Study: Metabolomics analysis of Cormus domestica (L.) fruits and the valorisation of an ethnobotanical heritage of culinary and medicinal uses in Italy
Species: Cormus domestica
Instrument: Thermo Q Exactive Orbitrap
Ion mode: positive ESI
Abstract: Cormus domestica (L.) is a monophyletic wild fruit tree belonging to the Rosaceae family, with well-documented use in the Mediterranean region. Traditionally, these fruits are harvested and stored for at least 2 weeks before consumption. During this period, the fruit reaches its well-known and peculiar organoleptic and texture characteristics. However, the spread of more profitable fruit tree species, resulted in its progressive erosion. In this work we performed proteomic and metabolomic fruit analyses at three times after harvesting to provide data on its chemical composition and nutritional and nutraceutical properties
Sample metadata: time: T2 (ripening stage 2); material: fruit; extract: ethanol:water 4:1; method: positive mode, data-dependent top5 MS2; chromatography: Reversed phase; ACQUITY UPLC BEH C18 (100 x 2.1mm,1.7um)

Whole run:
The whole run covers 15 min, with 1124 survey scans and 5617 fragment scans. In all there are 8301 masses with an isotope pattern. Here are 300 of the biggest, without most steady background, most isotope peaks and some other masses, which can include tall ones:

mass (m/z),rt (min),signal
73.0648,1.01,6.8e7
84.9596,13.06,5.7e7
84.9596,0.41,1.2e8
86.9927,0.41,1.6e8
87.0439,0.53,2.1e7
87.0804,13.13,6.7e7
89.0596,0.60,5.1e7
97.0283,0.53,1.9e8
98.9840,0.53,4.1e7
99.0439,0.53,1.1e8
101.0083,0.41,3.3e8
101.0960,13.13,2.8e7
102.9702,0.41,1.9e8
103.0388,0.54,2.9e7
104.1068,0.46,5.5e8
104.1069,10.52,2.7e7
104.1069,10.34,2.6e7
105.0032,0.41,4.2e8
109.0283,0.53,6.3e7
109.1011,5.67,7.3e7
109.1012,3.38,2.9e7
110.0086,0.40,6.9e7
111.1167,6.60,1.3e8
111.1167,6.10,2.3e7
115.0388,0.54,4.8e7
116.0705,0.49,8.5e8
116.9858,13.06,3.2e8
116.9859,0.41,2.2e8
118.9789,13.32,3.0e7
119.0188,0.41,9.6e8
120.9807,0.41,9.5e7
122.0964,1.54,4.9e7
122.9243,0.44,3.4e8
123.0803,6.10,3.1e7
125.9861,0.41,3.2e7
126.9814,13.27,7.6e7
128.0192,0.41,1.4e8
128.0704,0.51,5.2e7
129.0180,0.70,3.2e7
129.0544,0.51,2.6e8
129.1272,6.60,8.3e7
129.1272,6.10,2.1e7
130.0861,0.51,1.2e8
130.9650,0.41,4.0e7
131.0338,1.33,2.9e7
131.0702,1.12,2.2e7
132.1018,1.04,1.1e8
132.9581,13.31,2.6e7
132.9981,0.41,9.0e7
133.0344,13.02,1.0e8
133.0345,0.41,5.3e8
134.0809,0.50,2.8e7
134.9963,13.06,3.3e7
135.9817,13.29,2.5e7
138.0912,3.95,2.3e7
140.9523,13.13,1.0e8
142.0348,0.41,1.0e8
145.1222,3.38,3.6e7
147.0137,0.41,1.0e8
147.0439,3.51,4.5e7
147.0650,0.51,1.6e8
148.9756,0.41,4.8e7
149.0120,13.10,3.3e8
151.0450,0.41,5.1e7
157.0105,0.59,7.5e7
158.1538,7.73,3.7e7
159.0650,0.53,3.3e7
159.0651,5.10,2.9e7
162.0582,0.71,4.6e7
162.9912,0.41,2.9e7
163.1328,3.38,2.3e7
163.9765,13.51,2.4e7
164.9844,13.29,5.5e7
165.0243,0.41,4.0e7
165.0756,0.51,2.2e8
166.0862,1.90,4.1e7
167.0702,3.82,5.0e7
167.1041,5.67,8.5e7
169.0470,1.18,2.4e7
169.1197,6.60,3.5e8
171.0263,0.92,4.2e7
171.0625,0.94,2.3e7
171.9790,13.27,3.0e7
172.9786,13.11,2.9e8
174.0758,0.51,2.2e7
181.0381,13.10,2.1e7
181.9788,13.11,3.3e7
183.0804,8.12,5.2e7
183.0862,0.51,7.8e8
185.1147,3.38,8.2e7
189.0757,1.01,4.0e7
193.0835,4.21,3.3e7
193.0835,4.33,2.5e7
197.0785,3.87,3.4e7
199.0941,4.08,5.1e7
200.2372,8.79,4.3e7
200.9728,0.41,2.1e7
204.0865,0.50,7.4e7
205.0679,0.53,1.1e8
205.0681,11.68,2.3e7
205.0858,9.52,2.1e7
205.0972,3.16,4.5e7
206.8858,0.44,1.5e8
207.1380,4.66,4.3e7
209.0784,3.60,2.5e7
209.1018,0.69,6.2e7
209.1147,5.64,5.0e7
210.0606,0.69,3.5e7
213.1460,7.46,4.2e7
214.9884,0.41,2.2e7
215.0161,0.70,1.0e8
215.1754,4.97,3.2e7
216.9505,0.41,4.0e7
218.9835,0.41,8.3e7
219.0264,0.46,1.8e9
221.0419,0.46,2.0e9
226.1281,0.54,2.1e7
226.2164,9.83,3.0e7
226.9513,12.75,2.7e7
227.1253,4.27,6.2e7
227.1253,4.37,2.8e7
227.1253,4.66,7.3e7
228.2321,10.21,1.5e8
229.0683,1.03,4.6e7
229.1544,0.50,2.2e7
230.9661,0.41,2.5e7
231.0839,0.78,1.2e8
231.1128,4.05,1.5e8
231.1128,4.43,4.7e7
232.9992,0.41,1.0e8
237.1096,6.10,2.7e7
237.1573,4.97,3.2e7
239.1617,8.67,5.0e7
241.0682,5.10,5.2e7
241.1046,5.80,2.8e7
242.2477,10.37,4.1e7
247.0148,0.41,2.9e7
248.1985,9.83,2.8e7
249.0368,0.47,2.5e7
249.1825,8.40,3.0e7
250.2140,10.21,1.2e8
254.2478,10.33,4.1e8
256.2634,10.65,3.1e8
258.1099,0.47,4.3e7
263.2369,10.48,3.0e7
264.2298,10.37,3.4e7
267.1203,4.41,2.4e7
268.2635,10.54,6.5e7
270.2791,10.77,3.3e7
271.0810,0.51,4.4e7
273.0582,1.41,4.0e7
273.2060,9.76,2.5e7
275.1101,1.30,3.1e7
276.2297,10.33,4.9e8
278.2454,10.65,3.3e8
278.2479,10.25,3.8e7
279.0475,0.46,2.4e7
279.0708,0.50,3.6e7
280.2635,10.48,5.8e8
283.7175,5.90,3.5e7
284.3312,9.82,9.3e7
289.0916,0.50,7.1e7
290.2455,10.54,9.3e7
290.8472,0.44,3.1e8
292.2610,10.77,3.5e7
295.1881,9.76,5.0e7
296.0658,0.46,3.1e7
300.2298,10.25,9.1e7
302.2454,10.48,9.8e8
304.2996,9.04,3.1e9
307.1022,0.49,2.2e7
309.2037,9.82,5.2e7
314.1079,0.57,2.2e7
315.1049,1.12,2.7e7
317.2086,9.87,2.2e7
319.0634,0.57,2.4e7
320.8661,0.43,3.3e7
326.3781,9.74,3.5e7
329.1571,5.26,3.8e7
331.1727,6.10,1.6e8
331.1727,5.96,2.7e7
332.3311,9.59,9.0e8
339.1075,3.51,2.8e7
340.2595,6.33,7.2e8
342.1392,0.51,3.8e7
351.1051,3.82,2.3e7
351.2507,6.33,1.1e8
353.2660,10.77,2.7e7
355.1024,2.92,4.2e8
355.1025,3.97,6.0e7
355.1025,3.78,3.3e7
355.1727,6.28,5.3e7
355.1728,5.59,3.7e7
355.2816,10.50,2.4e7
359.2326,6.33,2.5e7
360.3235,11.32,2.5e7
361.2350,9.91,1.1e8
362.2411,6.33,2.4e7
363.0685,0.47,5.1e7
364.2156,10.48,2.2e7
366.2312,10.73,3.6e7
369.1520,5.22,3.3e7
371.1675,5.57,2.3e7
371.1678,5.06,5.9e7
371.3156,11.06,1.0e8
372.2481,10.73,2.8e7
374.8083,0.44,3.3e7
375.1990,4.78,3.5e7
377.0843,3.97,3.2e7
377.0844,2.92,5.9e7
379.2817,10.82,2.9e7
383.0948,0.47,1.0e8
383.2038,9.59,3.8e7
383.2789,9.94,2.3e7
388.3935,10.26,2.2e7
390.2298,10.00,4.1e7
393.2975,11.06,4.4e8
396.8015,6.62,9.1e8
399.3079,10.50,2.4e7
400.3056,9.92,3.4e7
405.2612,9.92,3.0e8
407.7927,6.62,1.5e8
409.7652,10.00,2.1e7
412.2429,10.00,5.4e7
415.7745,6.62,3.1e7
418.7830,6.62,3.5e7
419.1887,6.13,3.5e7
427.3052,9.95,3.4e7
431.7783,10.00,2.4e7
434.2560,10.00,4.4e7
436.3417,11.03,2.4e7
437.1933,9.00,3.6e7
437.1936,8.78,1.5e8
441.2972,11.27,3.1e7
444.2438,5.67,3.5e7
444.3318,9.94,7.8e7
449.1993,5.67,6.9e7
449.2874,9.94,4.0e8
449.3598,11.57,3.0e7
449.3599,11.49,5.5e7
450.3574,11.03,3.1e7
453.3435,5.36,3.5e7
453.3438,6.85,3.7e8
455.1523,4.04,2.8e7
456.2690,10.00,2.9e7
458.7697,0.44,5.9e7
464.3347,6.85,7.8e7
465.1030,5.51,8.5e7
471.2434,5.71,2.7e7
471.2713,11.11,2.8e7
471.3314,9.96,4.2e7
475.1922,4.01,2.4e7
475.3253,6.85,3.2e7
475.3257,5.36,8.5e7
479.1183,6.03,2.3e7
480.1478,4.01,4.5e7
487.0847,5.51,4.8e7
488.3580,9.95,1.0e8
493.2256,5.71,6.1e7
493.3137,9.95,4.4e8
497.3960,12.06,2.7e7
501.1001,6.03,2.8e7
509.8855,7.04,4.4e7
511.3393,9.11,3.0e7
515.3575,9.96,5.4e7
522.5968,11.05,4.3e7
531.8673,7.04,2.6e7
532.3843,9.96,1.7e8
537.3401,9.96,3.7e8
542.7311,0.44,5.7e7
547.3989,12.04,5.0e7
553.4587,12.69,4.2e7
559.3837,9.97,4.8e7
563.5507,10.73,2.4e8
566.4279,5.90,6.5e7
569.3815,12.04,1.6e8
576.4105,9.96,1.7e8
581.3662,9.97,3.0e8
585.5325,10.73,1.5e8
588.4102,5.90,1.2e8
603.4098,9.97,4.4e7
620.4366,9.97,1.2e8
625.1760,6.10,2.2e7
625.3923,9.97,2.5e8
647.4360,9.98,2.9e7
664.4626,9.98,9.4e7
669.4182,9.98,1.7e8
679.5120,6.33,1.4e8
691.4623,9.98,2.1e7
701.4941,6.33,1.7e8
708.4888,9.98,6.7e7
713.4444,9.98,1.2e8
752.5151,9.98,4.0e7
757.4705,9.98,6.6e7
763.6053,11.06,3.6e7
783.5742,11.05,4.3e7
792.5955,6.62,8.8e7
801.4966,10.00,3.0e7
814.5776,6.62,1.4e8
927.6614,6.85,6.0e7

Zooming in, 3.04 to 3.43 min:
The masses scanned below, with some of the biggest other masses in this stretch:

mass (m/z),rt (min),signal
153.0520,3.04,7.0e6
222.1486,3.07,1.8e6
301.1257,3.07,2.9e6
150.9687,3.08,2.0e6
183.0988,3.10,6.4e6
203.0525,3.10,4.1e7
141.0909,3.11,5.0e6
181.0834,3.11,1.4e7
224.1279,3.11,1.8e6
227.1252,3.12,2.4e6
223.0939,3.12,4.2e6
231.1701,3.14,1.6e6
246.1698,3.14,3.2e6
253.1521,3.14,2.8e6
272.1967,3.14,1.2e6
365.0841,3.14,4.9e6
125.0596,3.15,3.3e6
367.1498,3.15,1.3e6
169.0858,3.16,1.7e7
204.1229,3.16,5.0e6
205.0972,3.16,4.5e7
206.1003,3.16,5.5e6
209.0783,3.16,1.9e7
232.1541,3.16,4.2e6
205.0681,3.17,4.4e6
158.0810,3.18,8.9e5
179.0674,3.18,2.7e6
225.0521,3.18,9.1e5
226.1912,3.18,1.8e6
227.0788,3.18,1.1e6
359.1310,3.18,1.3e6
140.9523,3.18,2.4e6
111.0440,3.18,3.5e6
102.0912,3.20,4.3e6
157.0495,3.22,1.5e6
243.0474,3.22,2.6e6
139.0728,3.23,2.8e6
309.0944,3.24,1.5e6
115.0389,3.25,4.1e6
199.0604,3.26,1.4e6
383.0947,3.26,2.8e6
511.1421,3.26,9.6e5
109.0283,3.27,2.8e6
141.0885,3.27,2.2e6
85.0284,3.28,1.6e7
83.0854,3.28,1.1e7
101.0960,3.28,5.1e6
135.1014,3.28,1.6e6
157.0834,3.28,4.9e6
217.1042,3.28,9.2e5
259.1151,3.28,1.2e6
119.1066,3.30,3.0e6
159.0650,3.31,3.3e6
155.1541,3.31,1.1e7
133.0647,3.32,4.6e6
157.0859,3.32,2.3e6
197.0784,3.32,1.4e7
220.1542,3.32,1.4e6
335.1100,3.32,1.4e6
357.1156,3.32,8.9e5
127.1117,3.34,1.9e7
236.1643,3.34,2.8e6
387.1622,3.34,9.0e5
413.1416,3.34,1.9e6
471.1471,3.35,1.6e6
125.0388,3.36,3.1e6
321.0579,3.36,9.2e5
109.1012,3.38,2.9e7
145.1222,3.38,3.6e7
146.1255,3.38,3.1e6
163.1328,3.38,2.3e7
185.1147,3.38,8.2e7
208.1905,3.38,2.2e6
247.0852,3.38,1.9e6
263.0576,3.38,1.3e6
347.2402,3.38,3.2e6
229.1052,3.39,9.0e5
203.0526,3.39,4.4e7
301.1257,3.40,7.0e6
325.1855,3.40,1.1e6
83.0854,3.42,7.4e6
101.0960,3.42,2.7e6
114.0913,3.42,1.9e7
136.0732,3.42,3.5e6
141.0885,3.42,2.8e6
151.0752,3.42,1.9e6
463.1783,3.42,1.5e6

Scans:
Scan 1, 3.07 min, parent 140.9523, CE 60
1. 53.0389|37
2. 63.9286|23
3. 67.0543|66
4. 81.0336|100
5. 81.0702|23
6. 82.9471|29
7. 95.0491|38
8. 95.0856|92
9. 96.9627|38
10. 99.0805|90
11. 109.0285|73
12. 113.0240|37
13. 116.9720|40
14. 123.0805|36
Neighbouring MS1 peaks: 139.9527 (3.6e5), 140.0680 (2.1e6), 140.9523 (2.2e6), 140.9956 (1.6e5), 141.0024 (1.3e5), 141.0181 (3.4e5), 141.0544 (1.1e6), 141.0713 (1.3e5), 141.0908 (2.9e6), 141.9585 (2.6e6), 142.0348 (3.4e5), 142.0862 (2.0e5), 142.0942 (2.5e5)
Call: Neutral losses: CO2 to 96.9627. No formula scored well. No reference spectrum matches. The spectrum may be mixed.

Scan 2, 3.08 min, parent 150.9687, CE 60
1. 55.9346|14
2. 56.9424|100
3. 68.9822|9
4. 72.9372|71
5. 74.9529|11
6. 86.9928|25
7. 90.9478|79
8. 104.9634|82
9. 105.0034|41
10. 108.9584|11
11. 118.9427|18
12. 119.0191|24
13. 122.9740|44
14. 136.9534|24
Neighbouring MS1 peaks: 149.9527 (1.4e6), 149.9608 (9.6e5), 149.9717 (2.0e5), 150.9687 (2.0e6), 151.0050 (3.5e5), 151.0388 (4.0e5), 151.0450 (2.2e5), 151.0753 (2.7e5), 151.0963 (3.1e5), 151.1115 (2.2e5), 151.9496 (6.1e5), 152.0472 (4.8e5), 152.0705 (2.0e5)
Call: Neutral losses: CO to 122.9740, CH2O2 to 104.9634, C2H4O2 to 90.9478. No formula scored well. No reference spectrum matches. The spectrum may be mixed.

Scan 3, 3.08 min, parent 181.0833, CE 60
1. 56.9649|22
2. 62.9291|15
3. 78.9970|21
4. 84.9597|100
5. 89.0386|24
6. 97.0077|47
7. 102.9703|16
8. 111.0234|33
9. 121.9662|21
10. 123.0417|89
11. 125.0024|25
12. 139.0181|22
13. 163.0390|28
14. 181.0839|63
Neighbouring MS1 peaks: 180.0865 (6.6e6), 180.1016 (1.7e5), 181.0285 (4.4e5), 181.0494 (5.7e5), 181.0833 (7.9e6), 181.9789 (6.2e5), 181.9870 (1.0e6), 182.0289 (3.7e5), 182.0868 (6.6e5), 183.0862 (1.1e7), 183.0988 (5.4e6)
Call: Best ion formula, uncertain: C8H14NaO3+. The call may need more than this one scan. Much of the strong signal is not assigned to this ion.

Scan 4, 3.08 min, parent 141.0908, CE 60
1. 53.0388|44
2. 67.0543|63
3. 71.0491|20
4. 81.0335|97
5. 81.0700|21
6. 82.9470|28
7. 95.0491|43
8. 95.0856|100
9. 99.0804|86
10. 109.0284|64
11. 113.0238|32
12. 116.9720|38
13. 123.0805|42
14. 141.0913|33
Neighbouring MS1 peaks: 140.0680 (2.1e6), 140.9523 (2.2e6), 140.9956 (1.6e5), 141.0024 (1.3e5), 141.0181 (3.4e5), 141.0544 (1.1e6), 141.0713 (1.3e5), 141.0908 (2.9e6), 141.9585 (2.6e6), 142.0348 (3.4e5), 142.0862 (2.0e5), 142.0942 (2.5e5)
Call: Ion formula C8H13O2+; adduct and structure open.
Peak formulas, by exact mass:
  m/z 53.0388 C4H5+ (C4H8O2 lost)
  m/z 67.0543 C5H7+ (C3H6O2 lost)
  m/z 71.0491 C4H7O+ (C4H6O lost)
  m/z 81.0335 C5H5O+ (C3H8O lost)
  m/z 81.0700 C6H9+ (C2H4O2 lost)
  m/z 95.0491 C6H7O+ (C2H6O lost)
  m/z 95.0856 C7H11+ (CH2O2 lost)
  m/z 99.0804 C6H11O+ (C2H2O lost)
  m/z 123.0805 C8H11O+ (H2O lost)
  m/z 141.0913 C8H13O2+ (precursor)

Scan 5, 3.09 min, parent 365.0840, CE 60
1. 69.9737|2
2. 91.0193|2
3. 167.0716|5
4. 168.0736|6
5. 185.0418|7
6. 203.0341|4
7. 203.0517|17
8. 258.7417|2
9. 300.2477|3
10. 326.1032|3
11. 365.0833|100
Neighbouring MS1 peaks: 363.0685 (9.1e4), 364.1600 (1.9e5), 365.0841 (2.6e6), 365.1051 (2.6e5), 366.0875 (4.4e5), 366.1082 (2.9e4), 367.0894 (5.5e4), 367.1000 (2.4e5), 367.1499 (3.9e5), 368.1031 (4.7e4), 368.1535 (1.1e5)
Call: Ion formula C15H18NaO9+; adduct and structure open. A better scan would help confirm this.

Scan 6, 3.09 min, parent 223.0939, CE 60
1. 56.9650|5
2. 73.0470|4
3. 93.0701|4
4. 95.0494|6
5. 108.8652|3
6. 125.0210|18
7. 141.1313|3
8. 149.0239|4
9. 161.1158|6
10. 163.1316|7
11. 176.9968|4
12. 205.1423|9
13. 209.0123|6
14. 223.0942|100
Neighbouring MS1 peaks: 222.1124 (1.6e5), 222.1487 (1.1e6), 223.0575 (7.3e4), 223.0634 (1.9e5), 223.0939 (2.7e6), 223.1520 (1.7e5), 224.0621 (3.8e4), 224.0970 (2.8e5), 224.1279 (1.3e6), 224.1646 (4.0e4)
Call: Ion formula C10H16NaO4+; adduct and structure open. A better scan would help confirm this.

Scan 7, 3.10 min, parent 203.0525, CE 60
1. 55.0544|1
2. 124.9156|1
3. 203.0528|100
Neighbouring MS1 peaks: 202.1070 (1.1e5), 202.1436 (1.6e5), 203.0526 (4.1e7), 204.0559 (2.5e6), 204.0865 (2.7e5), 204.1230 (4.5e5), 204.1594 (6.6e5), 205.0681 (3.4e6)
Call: Ion formula C6H12NaO6+; adduct and structure open. A better scan would help confirm this.

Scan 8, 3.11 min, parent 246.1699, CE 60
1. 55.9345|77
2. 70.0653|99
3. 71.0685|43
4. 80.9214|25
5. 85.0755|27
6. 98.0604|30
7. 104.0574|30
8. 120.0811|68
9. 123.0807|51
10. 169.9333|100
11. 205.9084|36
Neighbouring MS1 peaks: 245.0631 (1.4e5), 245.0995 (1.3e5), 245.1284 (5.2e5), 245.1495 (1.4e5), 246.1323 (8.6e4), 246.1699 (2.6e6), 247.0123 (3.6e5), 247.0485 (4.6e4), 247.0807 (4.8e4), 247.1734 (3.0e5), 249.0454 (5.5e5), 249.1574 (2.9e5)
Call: Best ion formula, uncertain: C12H24NO4+. A better scan would help confirm this. Much of the strong signal is not assigned to this ion.

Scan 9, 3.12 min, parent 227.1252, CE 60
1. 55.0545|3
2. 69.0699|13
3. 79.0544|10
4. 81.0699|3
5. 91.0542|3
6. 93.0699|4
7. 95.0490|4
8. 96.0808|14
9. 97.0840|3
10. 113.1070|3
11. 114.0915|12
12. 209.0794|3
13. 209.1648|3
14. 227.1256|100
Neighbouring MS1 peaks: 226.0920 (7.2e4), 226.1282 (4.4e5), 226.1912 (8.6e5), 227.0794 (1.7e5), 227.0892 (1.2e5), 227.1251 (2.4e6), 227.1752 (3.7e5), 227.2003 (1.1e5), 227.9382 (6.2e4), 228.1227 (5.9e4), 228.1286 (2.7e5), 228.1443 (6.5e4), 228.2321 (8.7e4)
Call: Small ions: 96.0808 C6H10N+, 69.0699 C5H9+, 55.0545 C4H7+. No formula scored well. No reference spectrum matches.

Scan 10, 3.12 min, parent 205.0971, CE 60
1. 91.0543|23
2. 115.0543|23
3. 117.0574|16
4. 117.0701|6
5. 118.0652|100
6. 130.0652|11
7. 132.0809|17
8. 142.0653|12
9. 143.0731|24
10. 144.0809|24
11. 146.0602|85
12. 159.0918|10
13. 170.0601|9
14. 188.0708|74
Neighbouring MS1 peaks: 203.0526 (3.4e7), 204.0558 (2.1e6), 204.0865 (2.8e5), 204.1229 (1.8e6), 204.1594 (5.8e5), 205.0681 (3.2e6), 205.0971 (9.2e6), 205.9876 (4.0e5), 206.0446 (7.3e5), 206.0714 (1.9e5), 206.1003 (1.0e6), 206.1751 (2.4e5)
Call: Level 2: Tryptophan | C11H12N2O2 | [M+H]+ | NC(Cc1c[nH]c2ccccc12)C(=O)O. (Organoheterocyclic compounds > Indoles and derivatives).
Peak formulas, by exact mass:
  m/z 91.0543 C7H7+ (C4H6N2O2 lost)
  m/z 115.0543 C9H7+ (C2H6N2O2 lost)
  m/z 117.0574 C8H7N+•
  m/z 118.0652 C8H8N+ from *c1c[nH]c2ccccc12
  m/z 130.0652 C9H8N+ indolylmethyl (quinolinium)
  m/z 132.0809 C9H10N+ from *Cc1c[nH]c2ccccc12
  m/z 142.0653 C10H8N+ (CH5NO2 lost)
  m/z 143.0731 C10H9N+•
  m/z 144.0809 C10H10N+ (CH3NO2 lost)
  m/z 146.0602 C9H8NO+ (C2H5NO lost)
  m/z 159.0918 C10H11N2+ tryptophan immonium
  m/z 170.0601 C11H8NO+ (H2O + NH3 lost)
  m/z 188.0708 C11H10NO2+ (NH3 lost)

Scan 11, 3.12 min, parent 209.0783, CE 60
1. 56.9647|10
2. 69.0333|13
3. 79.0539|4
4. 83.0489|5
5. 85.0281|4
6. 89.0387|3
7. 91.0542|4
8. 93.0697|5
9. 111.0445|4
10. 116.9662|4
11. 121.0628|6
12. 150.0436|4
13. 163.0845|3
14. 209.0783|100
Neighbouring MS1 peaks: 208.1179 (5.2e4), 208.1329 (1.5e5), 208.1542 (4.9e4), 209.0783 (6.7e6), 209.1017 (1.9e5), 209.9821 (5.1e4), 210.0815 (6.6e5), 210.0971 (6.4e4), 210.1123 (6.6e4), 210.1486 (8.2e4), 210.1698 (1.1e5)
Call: Ion formula C9H14NaO4+; adduct and structure open. Another ion of the same compound would help confirm this.
Peak formulas, by exact mass:
  m/z 69.0333 C4H5O+ (C5H9NaO3 lost)
  m/z 79.0539 C6H7+ (C3H7NaO4 lost)
  m/z 83.0489 C5H7O+ (C4H7NaO3 lost)
  m/z 85.0281 C4H5O2+ (C5H9NaO2 lost)
  m/z 89.0387 C7H5+
  m/z 91.0542 C7H7+
  m/z 93.0697 C7H9+ (C2H5NaO4 lost)
  m/z 111.0445 C6H7O2+ (C3H7NaO2 lost)
  m/z 121.0628 C6H10NaO+ (C3H4O3 lost)
  m/z 209.0783 C9H14NaO4+ (precursor)

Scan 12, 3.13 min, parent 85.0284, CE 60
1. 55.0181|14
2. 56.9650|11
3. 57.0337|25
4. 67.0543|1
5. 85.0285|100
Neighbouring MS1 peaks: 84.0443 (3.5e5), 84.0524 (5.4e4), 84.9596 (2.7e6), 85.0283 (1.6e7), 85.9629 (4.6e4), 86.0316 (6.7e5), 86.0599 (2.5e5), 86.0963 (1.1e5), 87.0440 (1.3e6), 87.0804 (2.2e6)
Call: Ion formula C4H5O2+; adduct and structure open.
Peak formulas, by exact mass:
  m/z 55.0181 C3H3O+ (CH2O lost)
  m/z 57.0337 C3H5O+ (CO lost)
  m/z 85.0285 C4H5O2+ (precursor)

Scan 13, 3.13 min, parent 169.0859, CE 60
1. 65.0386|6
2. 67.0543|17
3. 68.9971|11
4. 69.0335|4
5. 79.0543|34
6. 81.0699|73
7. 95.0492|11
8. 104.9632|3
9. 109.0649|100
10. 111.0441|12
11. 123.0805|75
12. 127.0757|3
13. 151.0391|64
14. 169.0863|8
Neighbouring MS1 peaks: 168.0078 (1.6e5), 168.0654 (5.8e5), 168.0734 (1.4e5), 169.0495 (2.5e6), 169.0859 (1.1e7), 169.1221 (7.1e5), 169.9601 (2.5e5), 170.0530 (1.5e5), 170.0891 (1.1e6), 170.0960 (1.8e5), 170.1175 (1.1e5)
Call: Ion formula C9H13O3+; adduct and structure open.
Peak formulas, by exact mass:
  m/z 65.0386 C5H5+ (C4H8O3 lost)
  m/z 67.0543 C5H7+ (C4H6O3 lost)
  m/z 68.9971 C3HO2+ (C6H12O lost)
  m/z 79.0543 C6H7+ (C3H6O3 lost)
  m/z 81.0699 C6H9+ (C3H4O3 lost)
  m/z 95.0492 C6H7O+ (C3H6O2 lost)
  m/z 109.0649 C7H9O+ (C2H4O2 lost)
  m/z 111.0441 C6H7O2+ (C3H6O lost)
  m/z 123.0805 C8H11O+ (CH2O2 lost)
  m/z 169.0863 C9H13O3+ (precursor)

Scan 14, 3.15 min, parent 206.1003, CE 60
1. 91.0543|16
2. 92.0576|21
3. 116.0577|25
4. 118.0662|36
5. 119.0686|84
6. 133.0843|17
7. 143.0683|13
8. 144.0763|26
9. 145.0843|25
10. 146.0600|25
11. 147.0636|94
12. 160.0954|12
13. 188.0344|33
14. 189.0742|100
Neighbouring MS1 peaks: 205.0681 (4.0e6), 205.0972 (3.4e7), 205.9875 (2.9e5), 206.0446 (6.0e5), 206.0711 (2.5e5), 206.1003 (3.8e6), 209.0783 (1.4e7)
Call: Ion formula C11H13N2O2+; adduct and structure open. The selected precursor is its M+1 isotope peak.

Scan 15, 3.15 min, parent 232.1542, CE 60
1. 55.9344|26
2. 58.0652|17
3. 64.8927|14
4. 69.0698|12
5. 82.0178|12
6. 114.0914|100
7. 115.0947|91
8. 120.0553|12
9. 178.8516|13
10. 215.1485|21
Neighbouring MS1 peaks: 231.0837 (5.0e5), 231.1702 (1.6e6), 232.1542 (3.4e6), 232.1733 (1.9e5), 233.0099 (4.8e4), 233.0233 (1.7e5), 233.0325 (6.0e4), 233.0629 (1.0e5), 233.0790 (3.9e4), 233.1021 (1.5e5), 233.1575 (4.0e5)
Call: Ion formula C11H22NO4+; adduct and structure open. A better scan would help confirm this. Much of the strong signal is not assigned to this ion.

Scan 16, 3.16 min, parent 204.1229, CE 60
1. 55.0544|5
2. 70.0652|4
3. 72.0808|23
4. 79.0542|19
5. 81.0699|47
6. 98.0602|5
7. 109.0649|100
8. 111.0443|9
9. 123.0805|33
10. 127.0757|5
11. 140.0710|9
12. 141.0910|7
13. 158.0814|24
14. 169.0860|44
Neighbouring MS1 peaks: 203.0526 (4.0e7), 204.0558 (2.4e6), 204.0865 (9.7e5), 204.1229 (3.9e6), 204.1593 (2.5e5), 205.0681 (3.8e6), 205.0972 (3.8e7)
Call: Comes out with scan 11, and the two masses fit one molecule, C9H14O4, as [M+Na]+ there and [M+NH4]+ here. That would make the ion C9H18NO4+.
Peak formulas, by exact mass:
  m/z 55.0544 C4H7+ (C5H11NO4 lost)
  m/z 79.0542 C6H7+
  m/z 81.0699 C6H9+ (C3H9NO4 lost)
  m/z 109.0649 C7H9O+
  m/z 111.0443 C6H7O2+
  m/z 123.0805 C8H11O+
  m/z 127.0757 C7H11O2+ (C2H7NO2 lost)
  m/z 141.0910 C8H13O2+ (CH5NO2 lost)
  m/z 158.0814 C7H12NO3+ (C2H6O lost)
  m/z 169.0860 C9H13O3+ (H2O + NH3 lost)

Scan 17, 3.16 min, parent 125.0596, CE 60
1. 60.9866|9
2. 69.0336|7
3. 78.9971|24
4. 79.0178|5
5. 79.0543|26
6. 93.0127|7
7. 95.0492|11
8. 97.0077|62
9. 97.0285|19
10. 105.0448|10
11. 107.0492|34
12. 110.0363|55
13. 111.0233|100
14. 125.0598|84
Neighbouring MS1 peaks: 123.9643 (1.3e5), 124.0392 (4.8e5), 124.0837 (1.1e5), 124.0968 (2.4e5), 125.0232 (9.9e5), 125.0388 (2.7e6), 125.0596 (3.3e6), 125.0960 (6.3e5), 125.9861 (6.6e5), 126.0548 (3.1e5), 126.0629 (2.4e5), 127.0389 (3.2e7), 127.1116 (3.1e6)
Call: Likely formula C7H8O2 ([M+H]+, ion C7H9O2+). The spectrum may be mixed.

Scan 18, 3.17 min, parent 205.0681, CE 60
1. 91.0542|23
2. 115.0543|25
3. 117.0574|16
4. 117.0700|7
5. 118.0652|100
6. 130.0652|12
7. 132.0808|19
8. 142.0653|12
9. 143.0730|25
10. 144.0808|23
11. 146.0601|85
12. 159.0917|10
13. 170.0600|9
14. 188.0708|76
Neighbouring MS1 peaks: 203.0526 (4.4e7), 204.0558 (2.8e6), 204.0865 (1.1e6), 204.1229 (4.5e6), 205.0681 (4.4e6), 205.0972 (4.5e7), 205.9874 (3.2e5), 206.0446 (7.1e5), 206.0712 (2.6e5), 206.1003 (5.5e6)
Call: Ion formula C6H14NaO6+; adduct and structure open. Another ion of the same compound would help confirm this. Much of the strong signal is not assigned to this ion. The spectrum may be mixed.

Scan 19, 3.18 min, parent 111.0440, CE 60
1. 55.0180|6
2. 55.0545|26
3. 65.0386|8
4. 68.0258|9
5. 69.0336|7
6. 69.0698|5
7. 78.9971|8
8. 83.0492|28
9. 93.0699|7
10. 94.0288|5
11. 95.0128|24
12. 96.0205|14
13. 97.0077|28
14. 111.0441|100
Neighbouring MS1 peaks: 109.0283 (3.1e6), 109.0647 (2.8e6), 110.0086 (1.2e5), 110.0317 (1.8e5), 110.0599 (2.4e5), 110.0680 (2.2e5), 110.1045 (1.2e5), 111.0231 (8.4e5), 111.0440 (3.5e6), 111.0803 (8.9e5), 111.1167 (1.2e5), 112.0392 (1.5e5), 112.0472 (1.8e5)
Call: Likely formula C6H6O2 ([M+H]+, ion C6H7O2+).
Candidates for C6H6O2 [M+H]+, with the chance of each:
  2-Acetylfuran, CC(=O)c1ccco1 (6%)
  Hydroquinone, Oc1ccc(O)cc1 (6%)
  Resorcinol, Oc1cccc(O)c1 (6%)
  Catechol, Oc1ccccc1O (4%)
  other (78%)
Peak formulas, by exact mass:
  m/z 55.0180 C3H3O+ (C3H4O lost)
  m/z 55.0545 C4H7+ (C2O2 lost)
  m/z 65.0386 C5H5+ (CH2O2 lost)
  m/z 69.0336 C4H5O+ (C2H2O lost)
  m/z 83.0492 C5H7O+ (CO lost)
  m/z 95.0128 C5H3O2+ (CH4 lost)
  m/z 96.0205 C5H4O2+•
  m/z 111.0441 C6H7O2+ (precursor)

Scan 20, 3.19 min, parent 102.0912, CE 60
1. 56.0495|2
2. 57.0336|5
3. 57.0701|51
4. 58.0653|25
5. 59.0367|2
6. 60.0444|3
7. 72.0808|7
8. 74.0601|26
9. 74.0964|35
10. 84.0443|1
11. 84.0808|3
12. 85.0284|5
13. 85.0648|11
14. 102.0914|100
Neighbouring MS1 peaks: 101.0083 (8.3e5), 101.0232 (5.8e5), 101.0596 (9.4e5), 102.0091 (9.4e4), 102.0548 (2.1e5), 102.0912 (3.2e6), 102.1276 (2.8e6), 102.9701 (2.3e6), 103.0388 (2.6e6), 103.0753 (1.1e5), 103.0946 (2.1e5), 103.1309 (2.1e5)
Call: Ion formula C5H12NO+; adduct and structure open. Class: Fatty Acyls.
Peak formulas, by exact mass:
  m/z 56.0495 C3H6N+ (C2H6O lost)
  m/z 57.0336 C3H5O+ (C2H7N lost)
  m/z 57.0701 C4H9+ (CH3NO lost)
  m/z 58.0653 C3H8N+ (C2H4O lost)
  m/z 60.0444 C2H6NO+ (C3H6 lost)
  m/z 72.0808 C4H10N+ (CH2O lost)
  m/z 74.0601 C3H8NO+ (C2H4 lost)
  m/z 74.0964 C4H12N+ (CO lost)
  m/z 84.0808 C5H10N+ (H2O lost)
  m/z 85.0648 C5H9O+ (NH3 lost)
  m/z 102.0914 C5H12NO+ (precursor)

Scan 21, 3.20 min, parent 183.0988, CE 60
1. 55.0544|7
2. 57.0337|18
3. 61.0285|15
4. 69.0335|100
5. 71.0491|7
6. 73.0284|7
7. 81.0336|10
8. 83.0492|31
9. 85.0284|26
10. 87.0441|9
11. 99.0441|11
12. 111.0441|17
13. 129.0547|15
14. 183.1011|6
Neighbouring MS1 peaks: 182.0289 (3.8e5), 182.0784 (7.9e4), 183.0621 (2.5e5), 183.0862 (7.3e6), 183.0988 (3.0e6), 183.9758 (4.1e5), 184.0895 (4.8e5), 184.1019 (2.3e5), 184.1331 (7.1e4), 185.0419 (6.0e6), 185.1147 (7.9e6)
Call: Best ion formula, uncertain: C6H11N6O+. The call may need more than this one scan. The spectrum may be mixed.

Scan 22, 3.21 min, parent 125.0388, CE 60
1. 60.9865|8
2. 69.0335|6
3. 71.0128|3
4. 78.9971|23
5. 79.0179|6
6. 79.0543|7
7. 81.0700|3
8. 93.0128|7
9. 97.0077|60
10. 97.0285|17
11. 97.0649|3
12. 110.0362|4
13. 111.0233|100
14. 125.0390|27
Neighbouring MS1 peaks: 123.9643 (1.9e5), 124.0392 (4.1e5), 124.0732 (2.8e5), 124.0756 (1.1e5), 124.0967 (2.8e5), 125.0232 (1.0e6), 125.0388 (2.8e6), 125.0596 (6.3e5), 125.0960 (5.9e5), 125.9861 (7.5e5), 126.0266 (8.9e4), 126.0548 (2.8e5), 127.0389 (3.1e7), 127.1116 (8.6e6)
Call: Likely aluminium adduct ion: AlC2H10O4+.

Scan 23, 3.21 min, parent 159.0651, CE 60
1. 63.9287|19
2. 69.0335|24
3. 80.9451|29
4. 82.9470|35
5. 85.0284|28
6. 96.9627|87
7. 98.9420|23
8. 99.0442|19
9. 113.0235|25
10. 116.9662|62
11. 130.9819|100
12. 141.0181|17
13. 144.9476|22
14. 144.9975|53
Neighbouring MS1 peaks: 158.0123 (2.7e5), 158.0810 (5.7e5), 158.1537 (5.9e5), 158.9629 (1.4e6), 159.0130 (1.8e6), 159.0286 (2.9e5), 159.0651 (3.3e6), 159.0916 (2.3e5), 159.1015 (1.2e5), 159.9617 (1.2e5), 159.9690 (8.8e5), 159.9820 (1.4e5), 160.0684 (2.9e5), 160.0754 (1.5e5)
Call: Best ion formula, uncertain: C7H11O4+. Much of the strong signal is not assigned to this ion. The spectrum may be mixed.

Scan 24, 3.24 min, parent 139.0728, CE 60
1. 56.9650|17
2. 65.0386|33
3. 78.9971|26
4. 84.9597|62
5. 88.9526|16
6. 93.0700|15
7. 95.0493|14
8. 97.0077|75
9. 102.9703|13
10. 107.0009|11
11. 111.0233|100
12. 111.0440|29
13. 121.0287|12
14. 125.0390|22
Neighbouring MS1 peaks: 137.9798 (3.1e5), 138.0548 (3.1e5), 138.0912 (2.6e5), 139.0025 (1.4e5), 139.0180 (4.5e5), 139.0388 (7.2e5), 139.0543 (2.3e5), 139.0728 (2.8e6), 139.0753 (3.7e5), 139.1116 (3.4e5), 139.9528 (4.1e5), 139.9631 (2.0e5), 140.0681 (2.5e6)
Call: Small ions: 95.0493 C6H7O+, 65.0386 C5H5+. No formula scored well. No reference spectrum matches.

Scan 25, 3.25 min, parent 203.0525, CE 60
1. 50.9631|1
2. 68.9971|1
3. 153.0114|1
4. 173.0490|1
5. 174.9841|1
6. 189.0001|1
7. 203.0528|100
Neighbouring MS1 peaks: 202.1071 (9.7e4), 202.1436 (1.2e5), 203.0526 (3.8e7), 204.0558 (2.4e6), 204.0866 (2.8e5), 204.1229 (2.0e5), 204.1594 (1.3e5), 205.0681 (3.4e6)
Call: Ion formula C6H12NaO6+; adduct and structure open. A better scan would help confirm this.

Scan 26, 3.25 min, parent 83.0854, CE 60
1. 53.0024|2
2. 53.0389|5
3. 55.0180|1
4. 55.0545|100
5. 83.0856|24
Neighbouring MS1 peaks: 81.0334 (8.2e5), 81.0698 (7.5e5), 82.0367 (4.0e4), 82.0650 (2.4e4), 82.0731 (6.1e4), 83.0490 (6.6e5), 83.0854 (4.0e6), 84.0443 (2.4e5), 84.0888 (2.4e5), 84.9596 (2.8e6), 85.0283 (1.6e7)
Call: Ion formula C6H11+; adduct and structure open.
Peak formulas, by exact mass:
  m/z 53.0389 C4H5+ (C2H6 lost)
  m/z 55.0545 C4H7+ (C2H4 lost)
  m/z 83.0856 C6H11+ (precursor)

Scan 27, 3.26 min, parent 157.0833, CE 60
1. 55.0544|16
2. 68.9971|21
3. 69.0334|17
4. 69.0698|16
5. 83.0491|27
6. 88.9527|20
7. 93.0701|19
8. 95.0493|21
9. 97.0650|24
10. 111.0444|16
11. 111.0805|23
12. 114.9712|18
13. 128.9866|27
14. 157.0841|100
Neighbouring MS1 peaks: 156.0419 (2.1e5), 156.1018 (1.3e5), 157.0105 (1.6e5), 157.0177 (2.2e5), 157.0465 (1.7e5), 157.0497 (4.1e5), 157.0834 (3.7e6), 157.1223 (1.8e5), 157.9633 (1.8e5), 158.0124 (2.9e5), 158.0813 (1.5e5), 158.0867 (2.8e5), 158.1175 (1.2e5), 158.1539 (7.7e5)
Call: Best ion formula, uncertain: C6H14NaO3+. The call may need more than this one scan.

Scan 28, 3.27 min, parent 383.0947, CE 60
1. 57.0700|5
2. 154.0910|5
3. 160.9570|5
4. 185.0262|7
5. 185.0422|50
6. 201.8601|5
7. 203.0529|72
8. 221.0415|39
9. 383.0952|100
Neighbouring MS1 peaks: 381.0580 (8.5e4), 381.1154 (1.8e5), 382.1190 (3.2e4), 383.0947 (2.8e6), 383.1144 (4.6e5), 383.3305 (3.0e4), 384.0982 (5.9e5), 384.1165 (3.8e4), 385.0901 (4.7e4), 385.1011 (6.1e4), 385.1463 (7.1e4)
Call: Likely formula C15H20O10 ([M+Na]+, ion C15H20NaO10+).
Candidates for C15H20O10 [M+Na]+, with the chance of each:
  O=C(O)C(Cc1ccc(O)c(O)c1)OC1OC(CO)C(O)C(O)C1O (12%)
  other (88%)
Peak formulas, by exact mass:
  m/z 57.0700 C4H9+
  m/z 185.0422 C6H10NaO5+ (C9H10O5 lost)
  m/z 203.0529 C6H12NaO6+ (C9H8O4 lost)
  m/z 221.0415 C9H10NaO5+ (C6H10O5 lost)
  m/z 383.0952 C15H20NaO10+ (precursor)

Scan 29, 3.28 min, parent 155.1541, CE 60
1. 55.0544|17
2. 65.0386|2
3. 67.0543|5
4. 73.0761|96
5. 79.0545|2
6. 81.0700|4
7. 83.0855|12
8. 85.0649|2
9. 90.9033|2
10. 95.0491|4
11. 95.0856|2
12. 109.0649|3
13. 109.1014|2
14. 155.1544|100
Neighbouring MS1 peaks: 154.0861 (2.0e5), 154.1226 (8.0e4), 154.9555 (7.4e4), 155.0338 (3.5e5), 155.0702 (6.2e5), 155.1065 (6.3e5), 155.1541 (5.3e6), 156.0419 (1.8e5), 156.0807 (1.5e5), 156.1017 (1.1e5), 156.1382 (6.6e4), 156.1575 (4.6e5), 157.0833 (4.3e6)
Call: Ion formula C9H19N2+; adduct and structure open. Class: Organonitrogen compounds.
Peak formulas, by exact mass:
  m/z 55.0544 C4H7+ (C5H12N2 lost)
  m/z 67.0543 C5H7+ (C4H12N2 lost)
  m/z 73.0761 C3H9N2+ (C6H10 lost)
  m/z 81.0700 C6H9+ (C3H10N2 lost)
  m/z 83.0855 C6H11+ (C3H8N2 lost)
  m/z 155.1544 C9H19N2+ (precursor)

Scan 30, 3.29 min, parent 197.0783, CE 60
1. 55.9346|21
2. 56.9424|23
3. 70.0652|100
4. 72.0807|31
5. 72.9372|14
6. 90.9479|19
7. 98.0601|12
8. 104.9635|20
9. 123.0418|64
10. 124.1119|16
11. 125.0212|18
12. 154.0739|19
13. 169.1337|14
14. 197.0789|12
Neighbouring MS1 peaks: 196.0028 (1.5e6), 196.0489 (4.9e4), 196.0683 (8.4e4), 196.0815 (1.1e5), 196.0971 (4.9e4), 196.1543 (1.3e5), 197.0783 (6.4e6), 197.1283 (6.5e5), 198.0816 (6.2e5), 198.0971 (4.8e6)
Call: Neutral losses: HNCO to 154.0739. No formula scored well. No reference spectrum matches.

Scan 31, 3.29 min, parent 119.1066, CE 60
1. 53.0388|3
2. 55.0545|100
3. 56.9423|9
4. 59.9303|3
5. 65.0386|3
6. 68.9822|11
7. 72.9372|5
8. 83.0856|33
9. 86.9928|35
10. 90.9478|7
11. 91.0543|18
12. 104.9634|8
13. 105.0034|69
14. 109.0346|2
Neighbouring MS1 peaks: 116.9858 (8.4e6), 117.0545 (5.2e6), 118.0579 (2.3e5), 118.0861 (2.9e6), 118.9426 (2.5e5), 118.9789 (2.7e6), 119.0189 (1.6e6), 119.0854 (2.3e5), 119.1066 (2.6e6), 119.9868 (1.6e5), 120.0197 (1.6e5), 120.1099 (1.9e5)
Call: Likely formula C6H14O2 ([M+H]+, ion C6H15O2+).
Candidates for C6H14O2 [M+H]+, with the chance of each:
  1,6-hexanediol, OCCCCCCO (23%)
  1,5-Hexanediol, CC(O)CCCCO (8%)
  1,2-Hexanediol, CCCCC(O)CO (3%)
  2,5-Hexanediol, CC(O)CCC(C)O (3%)
  other (63%)
Peak formulas, by exact mass:
  m/z 55.0545 C4H7+
  m/z 83.0856 C6H11+ (2 H2O lost)

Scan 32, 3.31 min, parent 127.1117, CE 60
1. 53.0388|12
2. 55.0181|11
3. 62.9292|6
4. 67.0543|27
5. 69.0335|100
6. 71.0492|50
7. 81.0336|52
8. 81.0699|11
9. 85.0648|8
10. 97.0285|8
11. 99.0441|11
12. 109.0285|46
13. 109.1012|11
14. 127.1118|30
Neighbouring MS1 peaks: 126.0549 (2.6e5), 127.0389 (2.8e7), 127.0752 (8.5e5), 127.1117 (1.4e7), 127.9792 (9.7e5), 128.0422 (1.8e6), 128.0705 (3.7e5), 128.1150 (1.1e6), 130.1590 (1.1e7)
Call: Likely formula C8H14O ([M+H]+, ion C8H15O+). The spectrum may be mixed.
Candidates for C8H14O [M+H]+, with the chance of each:
  Oct-1-en-3-one, C=CC(=O)CCCCC (6%)
  2-Octen-4-one, CC=CC(=O)CCCC (6%)
  other (88%)
Peak formulas, by exact mass:
  m/z 53.0388 C4H5+ (C4H10O lost)
  m/z 55.0181 C3H3O+ (C5H12 lost)
  m/z 67.0543 C5H7+ (C3H8O lost)
  m/z 69.0335 C4H5O+ (C4H10 lost)
  m/z 71.0492 C4H7O+ (C4H8 lost)
  m/z 81.0699 C6H9+ (C2H6O lost)
  m/z 85.0648 C5H9O+ (C3H6 lost)
  m/z 109.1012 C8H13+ (H2O lost)
  m/z 127.1118 C8H15O+ (precursor)

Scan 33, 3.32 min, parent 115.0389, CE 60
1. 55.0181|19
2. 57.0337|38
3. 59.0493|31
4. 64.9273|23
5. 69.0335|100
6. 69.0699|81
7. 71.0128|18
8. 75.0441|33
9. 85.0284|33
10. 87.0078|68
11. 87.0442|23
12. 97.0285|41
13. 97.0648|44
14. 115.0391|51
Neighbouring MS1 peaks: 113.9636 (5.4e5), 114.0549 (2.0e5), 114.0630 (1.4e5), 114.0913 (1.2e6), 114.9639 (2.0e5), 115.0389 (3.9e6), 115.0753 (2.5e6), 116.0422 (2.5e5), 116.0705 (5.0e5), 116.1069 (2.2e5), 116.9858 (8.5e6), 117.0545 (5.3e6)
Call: Likely formula C5H6O3 ([M+H]+, ion C5H7O3+).
Candidates for C5H6O3 [M+H]+, with the chance of each:
  CC1=C(O)C(=O)CO1 (20%)
  3,4-dihydrodioxepin-5-one, O=C1C=COOCC1 (10%)
  2H-pyran-4,5-diol, OC1=CCOC=C1O (5%)
  2,7-dioxabicyclo[4.1.0]heptan-5-one, O=C1CCOC2OC12 (5%)
  other (60%)
Peak formulas, by exact mass:
  m/z 55.0181 C3H3O+ (C2H4O2 lost)
  m/z 57.0337 C3H5O+ (C2H2O2 lost)
  m/z 59.0493 C3H7O+ (C2O2 lost)
  m/z 69.0335 C4H5O+ (CH2O2 lost)
  m/z 71.0128 C3H3O2+ (C2H4O lost)
  m/z 85.0284 C4H5O2+ (CH2O lost)
  m/z 87.0078 C3H3O3+ (C2H4 lost)
  m/z 87.0442 C4H7O2+ (CO lost)
  m/z 97.0285 C5H5O2+ (H2O lost)
  m/z 115.0391 C5H7O3+ (precursor)

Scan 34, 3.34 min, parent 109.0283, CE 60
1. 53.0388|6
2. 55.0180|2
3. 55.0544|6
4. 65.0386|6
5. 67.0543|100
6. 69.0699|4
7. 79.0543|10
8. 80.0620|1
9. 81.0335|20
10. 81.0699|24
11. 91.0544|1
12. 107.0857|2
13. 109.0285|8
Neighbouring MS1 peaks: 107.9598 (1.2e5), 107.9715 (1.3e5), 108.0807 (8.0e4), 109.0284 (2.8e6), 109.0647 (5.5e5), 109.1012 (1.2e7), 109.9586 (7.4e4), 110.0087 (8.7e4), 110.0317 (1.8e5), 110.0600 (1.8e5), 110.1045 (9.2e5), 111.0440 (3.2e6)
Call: Ion formula C6H5O2+; adduct and structure open. A better scan would help confirm this. Much of the strong signal is not assigned to this ion. The spectrum may be mixed.

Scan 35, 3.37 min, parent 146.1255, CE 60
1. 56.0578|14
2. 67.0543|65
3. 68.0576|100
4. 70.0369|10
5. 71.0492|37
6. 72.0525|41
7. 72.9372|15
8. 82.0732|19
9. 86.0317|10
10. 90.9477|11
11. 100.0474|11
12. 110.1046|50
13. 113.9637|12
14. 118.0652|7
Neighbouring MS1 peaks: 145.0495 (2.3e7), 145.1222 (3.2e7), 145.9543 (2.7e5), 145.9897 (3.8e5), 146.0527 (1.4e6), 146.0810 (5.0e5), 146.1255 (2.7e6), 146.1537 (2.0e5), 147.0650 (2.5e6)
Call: Ion formula C8H17O2+; adduct and structure open. The selected precursor is its M+1 isotope peak. The spectrum may be mixed.

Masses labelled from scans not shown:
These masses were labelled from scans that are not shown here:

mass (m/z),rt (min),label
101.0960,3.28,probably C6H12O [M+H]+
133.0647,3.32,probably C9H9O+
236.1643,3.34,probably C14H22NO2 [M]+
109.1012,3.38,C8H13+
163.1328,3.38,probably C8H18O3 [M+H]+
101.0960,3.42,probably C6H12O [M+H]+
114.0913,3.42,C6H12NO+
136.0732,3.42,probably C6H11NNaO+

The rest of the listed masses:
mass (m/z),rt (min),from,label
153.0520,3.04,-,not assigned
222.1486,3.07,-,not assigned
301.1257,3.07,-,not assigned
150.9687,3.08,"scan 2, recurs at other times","not assigned (perhaps background, or a peak's tail)"
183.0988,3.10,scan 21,tentatively C6H11N6O+ (the spectrum may be mixed)
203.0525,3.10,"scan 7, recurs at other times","probably C6H12NaO6+ (perhaps background, or a peak's tail)"
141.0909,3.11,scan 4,C8H13O2+
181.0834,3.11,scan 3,tentatively C8H14NaO3+ (the spectrum may be mixed)
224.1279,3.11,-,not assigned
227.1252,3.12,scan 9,not assigned
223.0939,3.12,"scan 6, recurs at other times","probably C10H16NaO4+ (perhaps background, or a peak's tail)"
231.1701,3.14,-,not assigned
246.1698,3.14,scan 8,tentatively C12H24NO4+ (the spectrum may be mixed)
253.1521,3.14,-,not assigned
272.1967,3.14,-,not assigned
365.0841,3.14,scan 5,probably C15H18NaO9+
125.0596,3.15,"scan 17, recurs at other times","probably C7H8O2 [M+H]+ (the spectrum may be mixed) (perhaps background, or a peak's tail)"
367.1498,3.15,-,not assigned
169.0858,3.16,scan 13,C9H13O3+
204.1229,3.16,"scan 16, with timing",probably [M+NH4]+ of the molecule that gives 209.0783 (C9H14O4)
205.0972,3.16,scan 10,"putatively Tryptophan, C11H12N2O2 [M+H]+"
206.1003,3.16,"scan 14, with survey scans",probably an isotope peak of 205.0972
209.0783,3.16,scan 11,"probably C9H14NaO4+, which with 204.1229 and 225.0521 fits [M+Na]+ of C9H14O4"
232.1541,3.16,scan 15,probably C11H22NO4+ (the spectrum may be mixed)
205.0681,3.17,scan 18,probably C6H14NaO6+ (the spectrum may be mixed)
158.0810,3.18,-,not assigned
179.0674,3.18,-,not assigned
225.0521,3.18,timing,probably [M+K]+ of the molecule that gives 209.0783 (C9H14O4)
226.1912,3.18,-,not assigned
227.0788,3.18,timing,probably [M+Na]+ of the molecule that gives 205.0972 (putatively Tryptophan)
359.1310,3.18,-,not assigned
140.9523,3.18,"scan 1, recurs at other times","not assigned (perhaps background, or a peak's tail)"
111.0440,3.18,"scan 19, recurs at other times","probably C6H6O2 [M+H]+ (perhaps background, or a peak's tail)"
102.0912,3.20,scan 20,C5H12NO+
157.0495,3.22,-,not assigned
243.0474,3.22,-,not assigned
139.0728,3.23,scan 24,not assigned
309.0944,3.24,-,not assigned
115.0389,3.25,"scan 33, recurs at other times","probably C5H6O3 [M+H]+ (perhaps background, or a peak's tail)"
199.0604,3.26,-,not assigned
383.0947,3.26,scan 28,probably C15H20O10 [M+Na]+
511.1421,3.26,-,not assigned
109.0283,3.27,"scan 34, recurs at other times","probably C6H5O2+ (the spectrum may be mixed) (perhaps background, or a peak's tail)"
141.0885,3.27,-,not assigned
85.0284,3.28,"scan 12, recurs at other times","C4H5O2+ (perhaps background, or a peak's tail)"
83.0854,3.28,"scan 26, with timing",probably [M+H-2H2O]+ of the molecule that gives 119.1066 (C6H14O2)
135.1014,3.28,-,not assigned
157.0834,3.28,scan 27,tentatively C6H14NaO3+
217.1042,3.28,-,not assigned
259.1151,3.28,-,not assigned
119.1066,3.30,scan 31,probably C6H14O2 [M+H]+
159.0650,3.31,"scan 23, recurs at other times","tentatively C7H11O4+ (the spectrum may be mixed) (perhaps background, or a peak's tail)"
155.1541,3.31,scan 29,C9H19N2+
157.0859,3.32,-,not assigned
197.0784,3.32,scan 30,not assigned
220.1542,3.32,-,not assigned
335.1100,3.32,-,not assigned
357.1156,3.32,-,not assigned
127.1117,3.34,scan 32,probably C8H14O [M+H]+ (the spectrum may be mixed)
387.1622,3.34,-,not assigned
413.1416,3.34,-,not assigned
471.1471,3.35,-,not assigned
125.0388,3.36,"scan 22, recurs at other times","probably an aluminium adduct ion (perhaps background, or a peak's tail)"
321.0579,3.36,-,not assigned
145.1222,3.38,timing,probably [M+H-H2O]+ of the molecule that gives 163.1328 (C8H18O3)
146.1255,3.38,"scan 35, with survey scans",probably an isotope peak of 145.1222
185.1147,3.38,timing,probably [M+Na]+ of the molecule that gives 163.1328 (C8H18O3)
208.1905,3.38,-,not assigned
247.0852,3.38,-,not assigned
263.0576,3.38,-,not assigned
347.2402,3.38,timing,probably [2M+Na]+ of the molecule that gives 163.1328 (C8H18O3)
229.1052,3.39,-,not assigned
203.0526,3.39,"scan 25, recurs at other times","probably C6H12NaO6+ (perhaps background, or a peak's tail)"
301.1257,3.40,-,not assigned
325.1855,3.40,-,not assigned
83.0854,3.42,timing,probably [M+H-H2O]+ of the molecule that gives 101.0960 (C6H12O)
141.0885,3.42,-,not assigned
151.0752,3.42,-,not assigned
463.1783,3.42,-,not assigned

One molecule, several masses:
- At 3.16 min, 2 masses probably come from one molecule, putatively Tryptophan (C11H12N2O2): 205.0972 [M+H]+ and 227.0788 [M+Na]+.
- At 3.16 min, 3 masses probably come from one molecule, C9H14O4: 209.0783 [M+Na]+, 204.1229 [M+NH4]+ and 225.0521 [M+K]+.
- At 3.30 min, 2 masses probably come from one molecule, C6H14O2: 119.1066 [M+H]+ and 83.0854 [M+H-2H2O]+.
- At 3.38 min, 4 masses probably come from one molecule, C8H18O3: 163.1328 [M+H]+, 185.1147 [M+Na]+, 145.1222 [M+H-H2O]+ and 347.2402 [2M+Na]+.
- At 3.42 min, 2 masses probably come from one molecule, C6H12O: 101.0960 [M+H]+ and 83.0854 [M+H-H2O]+.